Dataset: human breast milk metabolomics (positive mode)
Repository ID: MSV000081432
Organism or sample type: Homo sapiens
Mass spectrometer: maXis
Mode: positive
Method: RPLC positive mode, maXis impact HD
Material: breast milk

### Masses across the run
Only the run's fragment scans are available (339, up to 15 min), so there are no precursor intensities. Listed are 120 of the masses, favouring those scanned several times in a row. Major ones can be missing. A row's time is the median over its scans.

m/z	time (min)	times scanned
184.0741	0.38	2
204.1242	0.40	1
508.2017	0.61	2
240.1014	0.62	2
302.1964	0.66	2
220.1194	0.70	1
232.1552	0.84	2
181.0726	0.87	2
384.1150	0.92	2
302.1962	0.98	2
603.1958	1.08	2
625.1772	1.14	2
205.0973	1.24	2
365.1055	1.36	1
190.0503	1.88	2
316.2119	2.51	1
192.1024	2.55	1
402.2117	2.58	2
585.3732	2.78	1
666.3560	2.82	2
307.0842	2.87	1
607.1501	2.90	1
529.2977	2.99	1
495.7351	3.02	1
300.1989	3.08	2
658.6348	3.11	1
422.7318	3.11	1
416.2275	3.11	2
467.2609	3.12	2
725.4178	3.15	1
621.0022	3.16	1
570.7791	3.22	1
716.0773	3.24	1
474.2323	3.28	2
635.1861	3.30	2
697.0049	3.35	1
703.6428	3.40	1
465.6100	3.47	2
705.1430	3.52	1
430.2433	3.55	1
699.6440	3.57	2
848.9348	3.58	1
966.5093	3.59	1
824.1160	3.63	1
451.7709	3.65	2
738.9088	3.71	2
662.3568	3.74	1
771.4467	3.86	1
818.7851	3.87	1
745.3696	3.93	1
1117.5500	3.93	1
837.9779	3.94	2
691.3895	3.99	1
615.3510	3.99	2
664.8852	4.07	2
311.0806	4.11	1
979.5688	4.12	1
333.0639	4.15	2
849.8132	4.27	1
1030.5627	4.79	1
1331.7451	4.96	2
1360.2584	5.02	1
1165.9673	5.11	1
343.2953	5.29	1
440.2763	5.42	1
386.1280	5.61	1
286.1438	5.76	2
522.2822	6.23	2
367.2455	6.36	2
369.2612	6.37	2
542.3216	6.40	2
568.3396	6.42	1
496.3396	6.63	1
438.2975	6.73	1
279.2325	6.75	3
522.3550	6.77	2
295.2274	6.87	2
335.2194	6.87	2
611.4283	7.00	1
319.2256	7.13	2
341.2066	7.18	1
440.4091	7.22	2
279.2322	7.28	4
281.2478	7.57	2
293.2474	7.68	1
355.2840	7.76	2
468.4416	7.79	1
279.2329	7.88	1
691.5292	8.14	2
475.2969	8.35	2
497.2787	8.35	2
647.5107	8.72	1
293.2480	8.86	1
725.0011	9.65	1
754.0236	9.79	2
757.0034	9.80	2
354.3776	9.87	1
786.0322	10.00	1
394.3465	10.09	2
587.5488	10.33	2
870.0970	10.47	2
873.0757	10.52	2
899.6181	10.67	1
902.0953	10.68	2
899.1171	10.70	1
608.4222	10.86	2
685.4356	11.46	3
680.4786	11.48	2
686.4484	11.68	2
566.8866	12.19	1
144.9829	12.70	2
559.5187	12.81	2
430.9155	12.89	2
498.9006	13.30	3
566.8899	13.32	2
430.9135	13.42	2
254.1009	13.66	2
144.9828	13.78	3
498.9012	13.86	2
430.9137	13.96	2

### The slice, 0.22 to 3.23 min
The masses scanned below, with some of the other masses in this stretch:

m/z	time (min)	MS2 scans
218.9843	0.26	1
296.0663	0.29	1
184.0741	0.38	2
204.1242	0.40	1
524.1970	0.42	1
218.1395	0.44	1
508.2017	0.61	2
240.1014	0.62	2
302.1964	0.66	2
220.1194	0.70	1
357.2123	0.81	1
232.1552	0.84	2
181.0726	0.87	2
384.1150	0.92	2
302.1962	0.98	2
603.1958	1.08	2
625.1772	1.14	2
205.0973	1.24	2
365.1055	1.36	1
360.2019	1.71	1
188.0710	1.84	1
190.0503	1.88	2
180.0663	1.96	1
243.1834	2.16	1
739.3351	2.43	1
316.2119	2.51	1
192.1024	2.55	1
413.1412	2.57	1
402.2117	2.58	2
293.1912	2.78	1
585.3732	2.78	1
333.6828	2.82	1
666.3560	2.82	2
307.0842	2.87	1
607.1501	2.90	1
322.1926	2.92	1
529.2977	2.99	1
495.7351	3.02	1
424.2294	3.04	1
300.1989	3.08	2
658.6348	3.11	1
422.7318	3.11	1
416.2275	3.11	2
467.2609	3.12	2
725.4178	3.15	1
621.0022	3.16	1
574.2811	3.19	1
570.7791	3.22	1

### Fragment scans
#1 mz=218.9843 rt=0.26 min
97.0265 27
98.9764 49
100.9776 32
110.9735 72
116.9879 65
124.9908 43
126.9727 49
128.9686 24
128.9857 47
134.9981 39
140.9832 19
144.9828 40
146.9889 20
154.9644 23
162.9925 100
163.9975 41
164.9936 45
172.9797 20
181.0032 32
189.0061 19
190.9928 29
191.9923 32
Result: Precursor loses CH2O2 to 172.9797, C2H2O3 to 144.9828. Formula: undetermined. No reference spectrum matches.

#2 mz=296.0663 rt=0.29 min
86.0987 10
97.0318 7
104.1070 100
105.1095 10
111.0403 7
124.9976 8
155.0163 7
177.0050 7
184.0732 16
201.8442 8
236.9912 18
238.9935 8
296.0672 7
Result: Precursor loses C3H9N to 236.9912. Small ions: 104.1070 C5H14NO+. Formula: undetermined. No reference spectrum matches.

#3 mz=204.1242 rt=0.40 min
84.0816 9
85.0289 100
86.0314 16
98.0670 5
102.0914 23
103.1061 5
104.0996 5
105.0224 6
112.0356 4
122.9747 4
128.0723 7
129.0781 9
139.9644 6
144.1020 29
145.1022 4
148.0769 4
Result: [M]+ of C9H18NO4; a weak lead is Acetylcarnitine, CC(=O)OC(CC(=O)O)C[N+](C)(C)C or something close to it. Estimated probability 0.60.
Peak formulas, by exact mass: 84.0816 C5H10N+ | 85.0289 C4H5O2+ | 102.0914 C5H12NO+ | 128.0723 C6H10NO2+ | 144.1020 C7H14NO2+

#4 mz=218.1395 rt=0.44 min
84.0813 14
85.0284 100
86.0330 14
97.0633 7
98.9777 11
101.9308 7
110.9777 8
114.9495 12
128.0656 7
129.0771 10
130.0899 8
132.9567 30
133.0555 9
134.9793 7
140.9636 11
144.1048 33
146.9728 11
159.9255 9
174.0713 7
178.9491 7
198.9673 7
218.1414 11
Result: Ion formula C10H20NO4+; adduct and structure open.

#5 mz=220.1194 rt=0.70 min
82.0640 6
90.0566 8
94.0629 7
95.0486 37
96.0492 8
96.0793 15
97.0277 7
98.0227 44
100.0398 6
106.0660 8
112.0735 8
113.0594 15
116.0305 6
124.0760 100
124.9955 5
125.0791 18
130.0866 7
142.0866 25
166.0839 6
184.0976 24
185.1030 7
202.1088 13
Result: Likely pantothenic acid, CC(C)(CO)C(O)C(=O)NCCC(=O)O (C9H17NO5, [M+H]+). Estimated probability 0.89. Likely class: Organooxygen compounds.
Possible structures for C9H17NO5 [M+H]+ (probability): pantothenic acid, CC(C)(CO)C(O)C(=O)NCCC(=O)O: 89% | none of these: 11%
Peak formulas, by exact mass: 82.0640 C5H8N+ | 90.0566 C3H8NO2+ | 95.0486 C6H7O+ | 97.0277 C5H5O2+ | 98.0227 C4H4NO2+ | 100.0398 C4H6NO2+ | 106.0660 C7H8N+ | 113.0594 C6H9O2+ | 124.0760 C7H10NO+ | 130.0866 C6H12NO2+ | 142.0866 C7H12NO2+ | 184.0976 C9H14NO3+ | 202.1088 C9H16NO4+

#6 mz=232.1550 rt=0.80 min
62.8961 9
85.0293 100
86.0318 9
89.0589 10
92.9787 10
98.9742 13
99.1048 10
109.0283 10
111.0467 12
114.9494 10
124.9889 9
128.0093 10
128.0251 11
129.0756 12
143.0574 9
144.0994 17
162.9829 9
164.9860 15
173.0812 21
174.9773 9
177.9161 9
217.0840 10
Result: Ion formula probably C11H22NO4+. Estimated probability 0.90.
Peak formulas, by exact mass: 85.0293 C4H5O2+ | 89.0589 C4H9O2+ | 109.0283 C6H5O2+ | 173.0812 C8H13O4+

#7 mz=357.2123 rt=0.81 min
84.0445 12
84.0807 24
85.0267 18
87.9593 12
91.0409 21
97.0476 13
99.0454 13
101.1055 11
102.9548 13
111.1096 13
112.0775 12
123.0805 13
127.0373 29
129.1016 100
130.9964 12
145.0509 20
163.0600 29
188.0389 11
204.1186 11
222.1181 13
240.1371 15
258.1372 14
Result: Ion formula probably C16H29N4O5+. This scan alone may not settle the call. Estimated probability 0.76.
Peak formulas, by exact mass: 84.0445 C4H6NO+ | 84.0807 C5H10N+ | 99.0454 C5H7O2+ | 112.0775 C6H10NO+ | 123.0805 C8H11O+ | 129.1016 C6H13N2O+ | 163.0600 C6H11O5+

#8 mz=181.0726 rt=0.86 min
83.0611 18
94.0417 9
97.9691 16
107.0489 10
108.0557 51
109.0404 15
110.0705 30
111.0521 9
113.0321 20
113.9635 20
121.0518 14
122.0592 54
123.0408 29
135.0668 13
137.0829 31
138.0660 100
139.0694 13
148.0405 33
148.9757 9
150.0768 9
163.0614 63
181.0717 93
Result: Likely Theobromine, Cn1cnc2c1c(=O)[nH]c(=O)n2C (C7H8N4O2, [M+H]+). Estimated probability 0.85. Likely class: Imidazopyrimidines.
Possible structures for C7H8N4O2 [M+H]+ (probability): Theobromine, Cn1cnc2c1c(=O)[nH]c(=O)n2C: 85% | none of these: 15%
Peak formulas, by exact mass: 83.0611 C4H7N2+ | 108.0557 C5H6N3+ | 109.0404 C5H5N2O+ | 110.0705 C5H8N3+ | 121.0518 C5H5N4+ | 135.0668 C6H7N4+ | 137.0829 C6H9N4+ | 138.0660 C6H8N3O+ | 163.0614 C7H7N4O+ | 181.0717 C7H9N4O2+ precursor

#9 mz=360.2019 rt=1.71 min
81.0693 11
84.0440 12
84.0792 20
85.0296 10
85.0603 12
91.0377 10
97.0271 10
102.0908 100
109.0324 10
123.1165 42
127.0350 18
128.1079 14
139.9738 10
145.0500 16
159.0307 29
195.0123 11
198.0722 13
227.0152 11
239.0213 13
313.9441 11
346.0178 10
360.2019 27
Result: Ion formula probably C17H30NO7+. This spectrum alone may not be enough to confirm it. Estimated probability 0.55.
Peak formulas, by exact mass: 81.0693 C6H9+ | 84.0440 C4H6NO+ | 85.0296 C4H5O2+ | 91.0377 C3H7O3+ | 97.0271 C5H5O2+ | 102.0908 C5H12NO+ | 123.1165 C9H15+ | 128.1079 C7H14NO+ | 145.0500 C6H9O4+ | 159.0307 C6H7O5+ | 360.2019 C17H30NO7+ precursor

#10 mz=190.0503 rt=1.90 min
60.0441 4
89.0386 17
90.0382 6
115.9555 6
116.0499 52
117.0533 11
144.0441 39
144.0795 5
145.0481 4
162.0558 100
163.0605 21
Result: Likely Kynurenic acid, O=C(O)c1cc(=O)c2ccccc2[nH]1 (C10H7NO3, [M+H]+). Estimated probability 0.84. Likely class: Quinolines and derivatives.
Possible structures for C10H7NO3 [M+H]+ (probability): Kynurenic acid, O=C(O)c1cc(=O)c2ccccc2[nH]1: 84% | none of these: 16%
Peak formulas, by exact mass: 89.0386 C7H5+ | 116.0499 C8H6N+ | 144.0441 C9H6NO+ | 162.0558 C9H8NO2+

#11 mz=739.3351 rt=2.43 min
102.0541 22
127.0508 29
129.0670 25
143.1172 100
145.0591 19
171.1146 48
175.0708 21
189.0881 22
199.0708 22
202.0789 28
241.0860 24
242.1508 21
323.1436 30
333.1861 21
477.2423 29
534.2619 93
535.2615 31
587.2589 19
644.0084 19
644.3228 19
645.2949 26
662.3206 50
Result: Small ions: 102.0541 C4H8NO2+. Formula: undetermined. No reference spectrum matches.

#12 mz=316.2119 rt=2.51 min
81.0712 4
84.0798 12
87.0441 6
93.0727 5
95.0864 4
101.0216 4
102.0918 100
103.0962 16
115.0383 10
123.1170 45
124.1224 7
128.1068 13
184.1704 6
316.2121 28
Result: Likely formula C16H29NO5 ([M+H]+, ion C16H30NO5+). Estimated probability 0.88. Likely class: Fatty Acyls.
Possible structures for C16H29NO5 [M+H]+ (probability): COC(=O)CCC(=O)OCCN1C(C)(C)CC(O)CC1(C)C: 11% | CC1(C)CC(OC(=O)CCCC(=O)O)CC(C)(C)N1CCO (in silico): 3% | COC(=O)CCC(=O)OC1CC(C)(C)N(CCO)C(C)(C)C1 (in silico): 3% | none of these: 83%
Peak formulas, by exact mass: 81.0712 C6H9+ | 84.0798 C5H10N+ | 87.0441 C4H7O2+ | 95.0864 C7H11+ | 102.0918 C5H12NO+ | 115.0383 C5H7O3+ | 123.1170 C9H15+ | 128.1068 C7H14NO+ | 184.1704 C11H22NO+ | 316.2121 C16H30NO5+ precursor

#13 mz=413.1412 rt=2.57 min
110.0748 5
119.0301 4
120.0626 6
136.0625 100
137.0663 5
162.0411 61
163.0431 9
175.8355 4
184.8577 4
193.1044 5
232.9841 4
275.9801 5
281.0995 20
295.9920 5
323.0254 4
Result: [M+H]+ of C15H20N6O8. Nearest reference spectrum N6-Threonylcarbamoyladenosine, CC(O)C(NC(=O)Nc1ncnc2c1ncn2C1OC(CO)C(O)C1O)C(=O)O; the fit is partial, so an isomer is as likely. (Nucleosides, nucleotides, and analogues > Purine nucleosides).
Peak formulas, by exact mass: 136.0625 C5H6N5+ | 281.0995 C10H13N6O4+

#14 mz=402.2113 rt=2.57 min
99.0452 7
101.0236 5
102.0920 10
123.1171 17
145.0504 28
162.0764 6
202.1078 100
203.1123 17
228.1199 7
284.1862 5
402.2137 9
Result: Likely formula C19H31NO8 ([M+H]+, ion C19H32NO8+). Estimated probability 0.93. Likely class: Carboxylic acids and derivatives.
Possible structures for C19H31NO8 [M+H]+ (probability): CC1(C)CC(OC(=O)CCC(=O)O)CC(C)(C)N1CCOC(=O)CCC(=O)O (in silico): 22% | none of these: 78%
Peak formulas, by exact mass: 99.0452 C5H7O2+ | 101.0236 C4H5O3+ | 102.0920 C5H12NO+ | 123.1171 C9H15+ | 145.0504 C6H9O4+ | 162.0764 C6H12NO4+ | 202.1078 C9H16NO4+ | 284.1862 C15H26NO4+ | 402.2137 C19H32NO8+ precursor

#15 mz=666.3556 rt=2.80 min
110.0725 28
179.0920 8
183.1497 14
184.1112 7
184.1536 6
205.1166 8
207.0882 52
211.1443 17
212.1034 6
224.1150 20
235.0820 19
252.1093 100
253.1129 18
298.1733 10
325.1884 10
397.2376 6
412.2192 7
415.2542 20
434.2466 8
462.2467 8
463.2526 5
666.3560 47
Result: Likely formula C29H47N9O9 ([M+H]+, ion C29H48N9O9+). Estimated probability 0.85.
Possible structures for C29H47N9O9 [M+H]+ (probability): CCC(C)C(NC(=O)C1CCCN1C(=O)C(CC(N)=O)NC(=O)C(N)Cc1cnc[nH]1)C(=O)NC(CO)C(=O)NC(C(=O)O)C(C)C (in silico): 8% | CC(C)CC(NC(=O)C1CCCN1C(=O)C(CC(N)=O)NC(=O)C(N)Cc1cnc[nH]1)C(=O)NC(CO)C(=O)NC(C(=O)O)C(C)C (in silico): 5% | none of these: 87%
Peak formulas, by exact mass: 110.0725 C5H8N3+ | 183.1497 C10H19N2O+ | 184.1112 C13H14N+ | 211.1443 C11H19N2O2+ | 212.1034 C9H14N3O3+ | 666.3560 C29H48N9O9+ precursor

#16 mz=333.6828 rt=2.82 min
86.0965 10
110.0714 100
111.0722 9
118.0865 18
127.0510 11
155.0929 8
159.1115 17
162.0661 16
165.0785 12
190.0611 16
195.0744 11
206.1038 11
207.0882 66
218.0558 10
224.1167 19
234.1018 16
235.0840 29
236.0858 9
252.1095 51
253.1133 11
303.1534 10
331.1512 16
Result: Small ions: 118.0865 C5H12NO2+, 86.0965 C5H12N+. Formula: undetermined. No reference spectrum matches.

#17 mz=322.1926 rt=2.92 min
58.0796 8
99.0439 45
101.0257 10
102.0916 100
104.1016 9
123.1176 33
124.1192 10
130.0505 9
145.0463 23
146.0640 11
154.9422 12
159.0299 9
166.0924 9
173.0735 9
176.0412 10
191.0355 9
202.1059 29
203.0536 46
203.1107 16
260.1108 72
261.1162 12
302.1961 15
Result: Small ions: 123.1176 C9H15+. Formula: undetermined. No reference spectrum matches.

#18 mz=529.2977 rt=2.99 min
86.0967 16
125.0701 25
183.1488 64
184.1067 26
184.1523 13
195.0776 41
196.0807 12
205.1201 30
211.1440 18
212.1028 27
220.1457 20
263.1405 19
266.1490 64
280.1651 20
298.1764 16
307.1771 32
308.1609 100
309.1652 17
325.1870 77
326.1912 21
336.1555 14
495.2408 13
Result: Likely formula C23H40N6O8 ([M+H]+, ion C23H41N6O8+). Estimated probability 0.97. Likely class: Carboxylic acids and derivatives.
Peak formulas, by exact mass: 86.0967 C5H12N+ | 183.1488 C10H19N2O+ | 195.0776 C9H11N2O3+ | 211.1440 C11H19N2O2+ | 212.1028 C9H14N3O3+ | 220.1457 C12H18N3O+ | 263.1405 C14H19N2O3+ | 280.1651 C14H22N3O3+ | 298.1764 C14H24N3O4+ | 308.1609 C15H22N3O4+

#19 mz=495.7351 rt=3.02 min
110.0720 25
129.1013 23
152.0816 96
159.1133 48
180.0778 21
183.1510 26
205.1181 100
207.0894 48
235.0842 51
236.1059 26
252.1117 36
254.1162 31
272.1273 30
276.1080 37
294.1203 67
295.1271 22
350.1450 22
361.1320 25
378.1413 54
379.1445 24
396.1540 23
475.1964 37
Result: Formula: undetermined. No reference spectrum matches.

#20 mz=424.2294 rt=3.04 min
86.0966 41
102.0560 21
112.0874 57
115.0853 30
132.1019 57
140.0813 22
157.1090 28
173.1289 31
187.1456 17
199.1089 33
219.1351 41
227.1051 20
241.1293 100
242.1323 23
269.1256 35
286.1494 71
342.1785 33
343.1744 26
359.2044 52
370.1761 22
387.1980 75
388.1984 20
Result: Small ions: 115.0853 C5H11N2O+, 102.0560 C4H8NO2+, 86.0966 C5H12N+. Formula: undetermined. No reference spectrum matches.

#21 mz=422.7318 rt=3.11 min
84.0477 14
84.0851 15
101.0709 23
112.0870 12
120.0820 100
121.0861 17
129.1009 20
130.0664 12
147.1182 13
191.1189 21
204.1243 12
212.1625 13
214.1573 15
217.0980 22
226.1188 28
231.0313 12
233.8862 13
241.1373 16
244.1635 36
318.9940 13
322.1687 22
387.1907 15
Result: Small ions: 101.0709 C4H9N2O+. Formula: undetermined. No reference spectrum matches.

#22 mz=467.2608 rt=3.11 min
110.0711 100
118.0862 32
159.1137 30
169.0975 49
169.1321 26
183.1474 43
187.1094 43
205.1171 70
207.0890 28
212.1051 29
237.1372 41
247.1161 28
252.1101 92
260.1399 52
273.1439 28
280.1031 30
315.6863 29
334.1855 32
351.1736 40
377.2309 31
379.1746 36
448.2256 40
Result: Small ions: 118.0862 C5H12NO2+. Formula: undetermined. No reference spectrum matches.

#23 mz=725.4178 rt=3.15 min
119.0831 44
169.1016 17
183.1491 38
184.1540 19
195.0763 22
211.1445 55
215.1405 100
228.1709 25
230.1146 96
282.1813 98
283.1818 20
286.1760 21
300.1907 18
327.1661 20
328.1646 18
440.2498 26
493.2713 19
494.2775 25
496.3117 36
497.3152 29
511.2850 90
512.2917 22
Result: Likely formula C33H56N8O10 ([M+H]+, ion C33H57N8O10+). Estimated probability 0.74.
Peak formulas, by exact mass: 119.0831 C4H11N2O2+ | 169.1016 C13H13+ | 183.1491 C10H19N2O+ | 195.0763 C9H11N2O3+ | 211.1445 C11H19N2O2+ | 215.1405 C10H19N2O3+ | 228.1709 C11H22N3O2+ | 282.1813 C14H24N3O3+

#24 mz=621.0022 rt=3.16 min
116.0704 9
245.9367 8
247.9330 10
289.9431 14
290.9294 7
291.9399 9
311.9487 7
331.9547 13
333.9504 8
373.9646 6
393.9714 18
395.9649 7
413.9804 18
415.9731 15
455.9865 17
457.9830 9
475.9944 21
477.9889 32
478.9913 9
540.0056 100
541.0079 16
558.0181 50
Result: Likely inorganic or metal-containing ion. Estimated probability 0.80.

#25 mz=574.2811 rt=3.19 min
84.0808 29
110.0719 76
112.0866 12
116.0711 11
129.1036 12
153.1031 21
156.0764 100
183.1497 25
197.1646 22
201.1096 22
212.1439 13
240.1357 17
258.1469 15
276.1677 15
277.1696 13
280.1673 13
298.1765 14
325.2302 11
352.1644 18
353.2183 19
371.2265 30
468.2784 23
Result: Small ions: 116.0711 C5H10NO2+, 84.0808 C5H10N+. Formula: undetermined. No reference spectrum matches.

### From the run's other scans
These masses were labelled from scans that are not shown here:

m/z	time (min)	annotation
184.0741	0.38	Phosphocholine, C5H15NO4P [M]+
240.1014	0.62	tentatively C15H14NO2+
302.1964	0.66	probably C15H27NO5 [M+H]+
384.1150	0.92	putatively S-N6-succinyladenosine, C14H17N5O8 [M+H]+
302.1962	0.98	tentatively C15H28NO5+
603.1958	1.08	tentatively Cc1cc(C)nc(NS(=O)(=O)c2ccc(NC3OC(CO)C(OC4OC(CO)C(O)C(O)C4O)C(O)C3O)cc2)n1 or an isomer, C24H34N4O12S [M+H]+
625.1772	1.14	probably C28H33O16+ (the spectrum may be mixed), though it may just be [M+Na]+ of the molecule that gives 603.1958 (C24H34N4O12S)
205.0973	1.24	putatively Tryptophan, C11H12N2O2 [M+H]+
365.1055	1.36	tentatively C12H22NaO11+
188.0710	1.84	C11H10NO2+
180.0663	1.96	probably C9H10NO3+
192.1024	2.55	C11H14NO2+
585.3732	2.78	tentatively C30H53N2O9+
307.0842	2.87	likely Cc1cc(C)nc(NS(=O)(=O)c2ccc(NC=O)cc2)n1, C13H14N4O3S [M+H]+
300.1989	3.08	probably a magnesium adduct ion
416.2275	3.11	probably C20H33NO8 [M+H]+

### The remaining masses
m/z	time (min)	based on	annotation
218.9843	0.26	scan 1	no label
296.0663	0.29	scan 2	no label
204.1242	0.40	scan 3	tentatively Acetylcarnitine or an isomer, C9H18NO4 [M]+
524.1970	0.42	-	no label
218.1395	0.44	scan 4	probably C10H20NO4+
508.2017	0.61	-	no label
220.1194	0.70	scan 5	likely pantothenic acid, C9H17NO5 [M+H]+
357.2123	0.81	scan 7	tentatively C16H29N4O5+
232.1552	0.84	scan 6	tentatively C11H22NO4+
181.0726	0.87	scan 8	likely Theobromine, C7H8N4O2 [M+H]+
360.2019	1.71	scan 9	tentatively C17H30NO7+
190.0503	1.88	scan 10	likely Kynurenic acid, C10H7NO3 [M+H]+
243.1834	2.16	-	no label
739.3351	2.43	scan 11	no label
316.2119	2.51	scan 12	probably C16H29NO5 [M+H]+
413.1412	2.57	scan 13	tentatively N6-Threonylcarbamoyladenosine or an isomer, C15H20N6O8 [M+H]+
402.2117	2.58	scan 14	probably C19H31NO8 [M+H]+
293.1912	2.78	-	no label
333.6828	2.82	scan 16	no label
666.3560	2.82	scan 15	probably C29H47N9O9 [M+H]+
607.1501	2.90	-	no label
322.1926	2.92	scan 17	no label
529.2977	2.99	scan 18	probably C23H40N6O8 [M+H]+
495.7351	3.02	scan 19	no label
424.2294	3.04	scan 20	no label
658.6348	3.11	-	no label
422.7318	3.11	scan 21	no label
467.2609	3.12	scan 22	no label
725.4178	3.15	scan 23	probably C33H56N8O10 [M+H]+
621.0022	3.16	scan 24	probably an inorganic or metal-containing ion
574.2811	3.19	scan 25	no label
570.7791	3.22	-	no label